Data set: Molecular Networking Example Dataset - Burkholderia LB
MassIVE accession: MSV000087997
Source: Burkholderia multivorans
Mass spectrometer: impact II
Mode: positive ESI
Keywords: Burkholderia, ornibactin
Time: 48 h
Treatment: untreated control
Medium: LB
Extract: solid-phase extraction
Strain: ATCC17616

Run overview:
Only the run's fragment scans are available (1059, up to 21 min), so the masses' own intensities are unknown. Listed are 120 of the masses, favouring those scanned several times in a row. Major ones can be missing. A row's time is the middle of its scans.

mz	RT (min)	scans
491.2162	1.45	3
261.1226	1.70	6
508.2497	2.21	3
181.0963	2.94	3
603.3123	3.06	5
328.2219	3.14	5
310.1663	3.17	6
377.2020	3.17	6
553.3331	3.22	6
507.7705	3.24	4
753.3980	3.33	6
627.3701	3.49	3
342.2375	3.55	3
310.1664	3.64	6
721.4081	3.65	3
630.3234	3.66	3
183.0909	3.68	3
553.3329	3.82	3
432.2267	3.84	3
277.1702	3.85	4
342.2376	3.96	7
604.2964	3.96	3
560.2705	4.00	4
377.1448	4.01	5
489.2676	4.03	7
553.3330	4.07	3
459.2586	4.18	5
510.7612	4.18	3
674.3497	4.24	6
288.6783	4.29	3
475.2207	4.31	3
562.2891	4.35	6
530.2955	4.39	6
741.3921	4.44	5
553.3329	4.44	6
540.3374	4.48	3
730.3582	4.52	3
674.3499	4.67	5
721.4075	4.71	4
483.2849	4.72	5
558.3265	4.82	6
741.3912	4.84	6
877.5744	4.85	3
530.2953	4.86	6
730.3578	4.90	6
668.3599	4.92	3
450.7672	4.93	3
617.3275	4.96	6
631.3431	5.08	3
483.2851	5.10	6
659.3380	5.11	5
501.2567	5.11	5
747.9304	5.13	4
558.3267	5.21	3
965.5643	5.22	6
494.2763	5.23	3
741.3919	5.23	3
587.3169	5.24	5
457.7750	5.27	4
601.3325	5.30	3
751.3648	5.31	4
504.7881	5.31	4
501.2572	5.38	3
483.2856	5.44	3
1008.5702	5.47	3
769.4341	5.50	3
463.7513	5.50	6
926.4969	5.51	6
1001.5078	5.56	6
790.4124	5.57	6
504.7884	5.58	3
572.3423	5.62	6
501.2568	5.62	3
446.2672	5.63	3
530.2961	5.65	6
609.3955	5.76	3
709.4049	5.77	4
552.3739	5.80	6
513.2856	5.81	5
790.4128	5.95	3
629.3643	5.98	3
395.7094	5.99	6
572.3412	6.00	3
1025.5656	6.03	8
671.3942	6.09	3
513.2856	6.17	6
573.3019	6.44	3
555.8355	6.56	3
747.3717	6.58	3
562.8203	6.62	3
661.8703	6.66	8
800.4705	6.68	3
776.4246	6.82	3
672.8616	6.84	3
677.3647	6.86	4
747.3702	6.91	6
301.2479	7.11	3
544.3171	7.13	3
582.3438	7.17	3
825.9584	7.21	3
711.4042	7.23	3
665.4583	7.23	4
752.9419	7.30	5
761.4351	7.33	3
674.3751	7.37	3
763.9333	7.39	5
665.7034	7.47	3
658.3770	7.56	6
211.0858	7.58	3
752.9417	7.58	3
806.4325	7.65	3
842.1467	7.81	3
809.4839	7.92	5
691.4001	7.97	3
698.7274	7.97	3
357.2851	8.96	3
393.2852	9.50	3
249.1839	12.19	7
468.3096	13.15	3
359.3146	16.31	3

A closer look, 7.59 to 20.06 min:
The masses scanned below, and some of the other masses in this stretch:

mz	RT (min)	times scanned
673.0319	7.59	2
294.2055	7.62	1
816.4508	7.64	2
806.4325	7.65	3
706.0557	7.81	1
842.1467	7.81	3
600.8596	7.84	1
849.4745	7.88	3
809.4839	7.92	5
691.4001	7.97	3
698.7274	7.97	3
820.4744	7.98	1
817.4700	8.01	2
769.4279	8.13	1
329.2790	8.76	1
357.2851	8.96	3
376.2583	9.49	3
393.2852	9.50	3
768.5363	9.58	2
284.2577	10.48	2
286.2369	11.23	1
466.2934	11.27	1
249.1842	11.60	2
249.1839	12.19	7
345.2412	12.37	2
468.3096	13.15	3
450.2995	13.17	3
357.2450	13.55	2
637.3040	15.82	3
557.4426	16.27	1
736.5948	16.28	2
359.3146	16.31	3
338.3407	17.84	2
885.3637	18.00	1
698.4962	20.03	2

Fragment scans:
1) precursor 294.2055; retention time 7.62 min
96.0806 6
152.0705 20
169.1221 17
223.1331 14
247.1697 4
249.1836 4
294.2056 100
Composition C17H28NO3+; not identified further.
Peak assignments: 96.0806 C6H10N+; 152.0705 C8H10NO2+; 169.1221 C10H17O2+; 249.1836 C16H25O2+ (CH3NO lost); 294.2056 C17H28NO3+ precursor

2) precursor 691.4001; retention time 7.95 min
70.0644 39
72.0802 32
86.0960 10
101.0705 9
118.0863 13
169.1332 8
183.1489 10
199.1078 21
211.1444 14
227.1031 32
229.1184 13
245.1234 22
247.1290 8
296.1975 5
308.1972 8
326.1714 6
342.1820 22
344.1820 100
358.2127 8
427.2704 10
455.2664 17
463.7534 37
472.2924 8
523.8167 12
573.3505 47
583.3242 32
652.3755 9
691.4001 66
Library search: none. Formula: undetermined. Fragments with one fitting formula: 169.1332 C9H17N2O+, 118.0863 C5H12NO2+, 101.0705 C4H9N2O+, 86.0960 C5H12N+, 72.0802 C4H10N+, 70.0644 C4H8N+. Commonly read as 70.0644 (proline immonium), though other structures fit.

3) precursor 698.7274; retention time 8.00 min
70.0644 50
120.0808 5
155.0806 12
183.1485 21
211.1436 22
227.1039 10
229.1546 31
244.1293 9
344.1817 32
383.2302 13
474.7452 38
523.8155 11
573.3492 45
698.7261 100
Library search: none. Formula: undetermined. Fragments with one fitting formula: 155.0806 C7H11N2O2+, 120.0808 C8H10N+, 70.0644 C4H8N+. Commonly read as 70.0644 (proline immonium), though other structures fit.

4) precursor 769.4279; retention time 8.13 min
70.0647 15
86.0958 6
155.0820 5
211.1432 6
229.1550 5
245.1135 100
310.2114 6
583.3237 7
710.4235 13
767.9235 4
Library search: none. Formula: undetermined. Fragments with one fitting formula: 86.0958 C5H12N+, 70.0647 C4H8N+. Commonly read as 70.0647 (proline immonium), though other structures fit.

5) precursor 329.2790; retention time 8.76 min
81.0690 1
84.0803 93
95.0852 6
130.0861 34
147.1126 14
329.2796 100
Likely formula C18H36N2O3 ([M+H]+, ion C18H37N2O3+). Likely class: Carboxylic acids and derivatives.
Ranked candidates for C18H36N2O3 [M+H]+: Lys-C12:0, CCCCCCCCCCCC(=O)NC(CCCCN)C(=O)O 0.20; none of these 0.80
Peak assignments: 84.0803 C5H10N+; 95.0852 C7H11+; 130.0861 C6H12NO2+; 147.1126 C6H15N2O2+; 329.2796 C18H37N2O3+ precursor

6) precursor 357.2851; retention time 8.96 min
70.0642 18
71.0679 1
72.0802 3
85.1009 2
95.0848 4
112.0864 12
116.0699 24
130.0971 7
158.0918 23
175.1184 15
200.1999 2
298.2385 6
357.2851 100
[M+H]+ of C18H36N4O3; a weak lead is Arg-C12:0, CCCCCCCCCCCC(=O)NC(CCCNC(=N)N)C(=O)O or something close to it.
Peak assignments: 70.0642 C4H8N+; 72.0802 C4H10N+; 85.1009 C6H13+; 95.0848 C7H11+; 112.0864 C5H10N3+; 116.0699 C5H10NO2+; 130.0971 C5H12N3O+; 158.0918 C6H12N3O2+; 175.1184 C6H15N4O2+; 200.1999 C12H26NO+; 357.2851 C18H37N4O3+ precursor

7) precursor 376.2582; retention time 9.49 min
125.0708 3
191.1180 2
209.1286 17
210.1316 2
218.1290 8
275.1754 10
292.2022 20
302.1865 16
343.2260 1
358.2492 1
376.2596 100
Tentatively CC(C)(C)C(=O)Nc1cc(NC(=O)C(C)(C)C)cc(NC(=O)C(C)(C)C)c1 (C21H33N3O3, [M+H]+).
Ranked candidates for C21H33N3O3 [M+H]+: CC(C)(C)C(=O)Nc1cc(NC(=O)C(C)(C)C)cc(NC(=O)C(C)(C)C)c1 0.69; none of these 0.31
Peak assignments: 125.0708 C6H9N2O+; 191.1180 C11H15N2O+; 209.1286 C11H17N2O2+; 275.1754 C16H23N2O2+; 292.2022 C18H28O3+•; 302.1865 C19H26O3+•; 376.2596 C21H34N3O3+ precursor

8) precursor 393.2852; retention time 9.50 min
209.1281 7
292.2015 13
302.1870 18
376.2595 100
Comes out with scan 7, and the two masses fit one molecule, C21H33N3O3, as [M+H]+ there and [M+NH4]+ here. Tentatively CC(C)(C)C(=O)Nc1cc(NC(=O)C(C)(C)C)cc(NC(=O)C(C)(C)C)c1 (C21H33N3O3, [M+NH4]+). Likely class: Benzene and substituted derivatives.
Ranked candidates for C21H33N3O3 [M+NH4]+: CC(C)(C)C(=O)Nc1cc(NC(=O)C(C)(C)C)cc(NC(=O)C(C)(C)C)c1 0.65; N-[3,5-bis(2-methylbutanoylamino)phenyl]-2-methylbutanamide, CCC(C)C(=O)Nc1cc(NC(=O)C(C)CC)cc(NC(=O)C(C)CC)c1 0.05; none of these 0.30
Peak assignments: 209.1281 C11H17N2O2+; 292.2015 C16H26N3O2+; 302.1870 C19H26O3+•; 376.2595 C21H34N3O3+ (NH3 lost)

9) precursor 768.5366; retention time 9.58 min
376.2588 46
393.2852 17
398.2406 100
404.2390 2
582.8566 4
Best ion formula, uncertain: C42H70N7O6+. This ion alone may not settle the call.
Peak assignments: 376.2588 C21H34N3O3+; 393.2852 C21H37N4O3+

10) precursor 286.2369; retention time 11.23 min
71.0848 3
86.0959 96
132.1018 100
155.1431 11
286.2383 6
[M+H]+ of C16H31NO3; a weak lead is 2-(decanoylamino)hexanoic acid, CCCCCCCCCC(=O)NC(CCCC)C(=O)O or something close to it. Likely class: Carboxylic acids and derivatives.
Peak assignments: 86.0959 C5H12N+; 132.1018 C6H14NO2+; 155.1431 C10H19O+; 286.2383 C16H32NO3+ precursor

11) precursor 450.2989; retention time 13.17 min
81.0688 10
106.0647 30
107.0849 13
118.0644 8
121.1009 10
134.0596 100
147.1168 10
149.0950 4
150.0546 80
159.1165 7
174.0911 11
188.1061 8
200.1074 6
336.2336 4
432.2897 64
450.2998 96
Best ion formula, uncertain: C29H40NO3+.
Peak assignments: 81.0688 C6H9+; 106.0647 C7H8N+; 107.0849 C8H11+; 118.0644 C8H8N+; 121.1009 C9H13+; 134.0596 C8H8NO+; 147.1168 C11H15+; 150.0546 C8H8NO2+; 159.1165 C12H15+; 174.0911 C11H12NO+; 188.1061 C12H14NO+; 432.2897 C29H38NO2+ (H2O lost); 450.2998 C29H40NO3+ precursor

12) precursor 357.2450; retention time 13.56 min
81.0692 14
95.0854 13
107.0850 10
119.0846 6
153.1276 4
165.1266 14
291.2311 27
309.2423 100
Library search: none. Ranked ion formulas (unconfirmed): C20H37O3S+, score 0.87. If C20H37O3S+: fragment formulas: 309.2423 C19H33O3+, 291.2311 C19H31O2+, 165.1266 C11H17O+, 153.1276 C10H17O+, 119.0846 C9H11+, 107.0850 C8H11+, 95.0854 C7H11+, 81.0692 C6H9+. Neutral losses: CH4S to 309.2423.

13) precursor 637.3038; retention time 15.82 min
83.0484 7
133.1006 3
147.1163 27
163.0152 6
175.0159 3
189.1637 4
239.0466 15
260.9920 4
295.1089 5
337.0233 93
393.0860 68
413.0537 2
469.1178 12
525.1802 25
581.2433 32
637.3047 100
Tentatively CC(C)(C)c1ccc(OP2(=O)OCC3(CO2)COP(=O)(Oc2ccc(C(C)(C)C)cc2C(C)(C)C)OC3)c(C(C)(C)C)c1 (C33H50O8P2, [M+H]+).
Ranked candidates for C33H50O8P2 [M+H]+: CC(C)(C)c1ccc(OP2(=O)OCC3(CO2)COP(=O)(Oc2ccc(C(C)(C)C)cc2C(C)(C)C)OC3)c(C(C)(C)C)c1 0.63; none of these 0.37
Peak assignments: 83.0484 C5H7O+; 147.1163 C11H15+; 163.0152 C5H8O4P+; 189.1637 C14H21+; 239.0466 C11H12O4P+; 260.9920 C5H11O8P2+; 295.1089 C15H20O4P+; 337.0233 C11H15O8P2+; 393.0860 C15H23O8P2+; 525.1802 C25H35O8P2+; 637.3047 C33H51O8P2+ precursor

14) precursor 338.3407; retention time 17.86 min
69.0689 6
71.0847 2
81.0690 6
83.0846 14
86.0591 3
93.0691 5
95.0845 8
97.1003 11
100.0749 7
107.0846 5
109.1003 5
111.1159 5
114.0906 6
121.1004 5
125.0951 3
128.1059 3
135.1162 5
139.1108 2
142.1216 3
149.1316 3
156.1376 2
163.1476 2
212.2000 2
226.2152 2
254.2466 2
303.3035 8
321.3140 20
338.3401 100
Tentatively the lipid FA 22:1 amide (C22H43NO, [M+H]+).
Peak assignments: 69.0689 C5H9+; 71.0847 C5H11+; 81.0690 C6H9+; 83.0846 C6H11+; 86.0591 C4H8NO+; 93.0691 C7H9+; 95.0845 C7H11+; 97.1003 C7H13+; 100.0749 C5H10NO+; 107.0846 C8H11+; 109.1003 C8H13+; 111.1159 C8H15+; 114.0906 C6H12NO+; 121.1004 C9H13+; 125.0951 C8H13O+; 128.1059 C7H14NO+; 135.1162 C10H15+; 139.1108 C9H15O+; 142.1216 C8H16NO+; 149.1316 C11H17+; 156.1376 C9H18NO+; 163.1476 C12H19+; 212.2000 C13H26NO+; 226.2152 C14H28NO+; 254.2466 C16H32NO+ (C6H12 lost); 303.3035 C22H39+ (H2O + NH3 lost); 321.3140 C22H41O+ (NH3 lost); 338.3401 C22H44NO+ precursor

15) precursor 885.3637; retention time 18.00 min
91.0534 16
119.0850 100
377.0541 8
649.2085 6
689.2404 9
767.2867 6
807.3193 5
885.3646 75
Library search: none. Formula: undetermined. Fragments with one fitting formula: 119.0850 C9H11+, 91.0534 C7H7+. Commonly read as 91.0534 (benzyl or tropylium), though other structures fit.

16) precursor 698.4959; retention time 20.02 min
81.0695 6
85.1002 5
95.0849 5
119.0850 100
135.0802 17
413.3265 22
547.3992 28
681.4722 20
Best ion formula, uncertain: C42H68NO7+.
Peak assignments: 81.0695 C6H9+; 85.1002 C6H13+; 95.0849 C7H11+; 119.0850 C9H11+; 135.0802 C9H11O+; 413.3265 C27H43NO2+•; 547.3992 C33H55O6+; 681.4722 C42H65O7+ (NH3 lost)

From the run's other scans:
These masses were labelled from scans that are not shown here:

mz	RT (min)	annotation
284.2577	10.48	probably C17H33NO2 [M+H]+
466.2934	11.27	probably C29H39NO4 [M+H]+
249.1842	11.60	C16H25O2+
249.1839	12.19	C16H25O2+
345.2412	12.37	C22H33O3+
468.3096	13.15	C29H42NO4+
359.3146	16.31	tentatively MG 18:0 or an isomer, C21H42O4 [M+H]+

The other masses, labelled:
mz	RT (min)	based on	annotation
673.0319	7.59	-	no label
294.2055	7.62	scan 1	C17H28NO3+
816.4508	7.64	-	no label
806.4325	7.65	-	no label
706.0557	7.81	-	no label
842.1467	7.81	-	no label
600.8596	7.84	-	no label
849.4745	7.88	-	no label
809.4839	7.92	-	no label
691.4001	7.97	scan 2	no label
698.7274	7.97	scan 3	no label
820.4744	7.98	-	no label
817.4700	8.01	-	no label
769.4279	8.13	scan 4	no label
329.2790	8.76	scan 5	probably C18H36N2O3 [M+H]+
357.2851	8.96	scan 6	tentatively Arg-C12:0 or an isomer, C18H36N4O3 [M+H]+
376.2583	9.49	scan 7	tentatively CC(C)(C)C(=O)Nc1cc(NC(=O)C(C)(C)C)cc(NC(=O)C(C)(C)C)c1, C21H33N3O3 [M+H]+, usually a lab contaminant
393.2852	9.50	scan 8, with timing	probably [M+NH4]+ of the molecule that gives 376.2583 (C21H33N3O3), usually a lab contaminant
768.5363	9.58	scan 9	tentatively C42H70N7O6+
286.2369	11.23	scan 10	tentatively 2-(decanoylamino)hexanoic acid or an isomer, C16H31NO3 [M+H]+
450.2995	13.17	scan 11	tentatively C29H40NO3+
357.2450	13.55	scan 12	no label
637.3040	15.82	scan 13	tentatively CC(C)(C)c1ccc(OP2(=O)OCC3(CO2)COP(=O)(Oc2ccc(C(C)(C)C)cc2C(C)(C)C)OC3)c(C(C)(C)C)c1, C33H50O8P2 [M+H]+, usually a lab contaminant
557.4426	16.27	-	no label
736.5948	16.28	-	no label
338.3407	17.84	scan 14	tentatively FA 22:1 amide, C22H43NO [M+H]+, usually a lab contaminant
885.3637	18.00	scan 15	no label
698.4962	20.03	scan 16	tentatively C42H68NO7+

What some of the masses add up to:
- At 9.49 min, 2 masses probably come from one molecule, tentatively CC(C)(C)C(=O)Nc1cc(NC(=O)C(C)(C)C)cc(NC(=O)C(C)(C)C)c1 (C21H33N3O3), usually a lab contaminant: 376.2583 [M+H]+ and 393.2852 [M+NH4]+.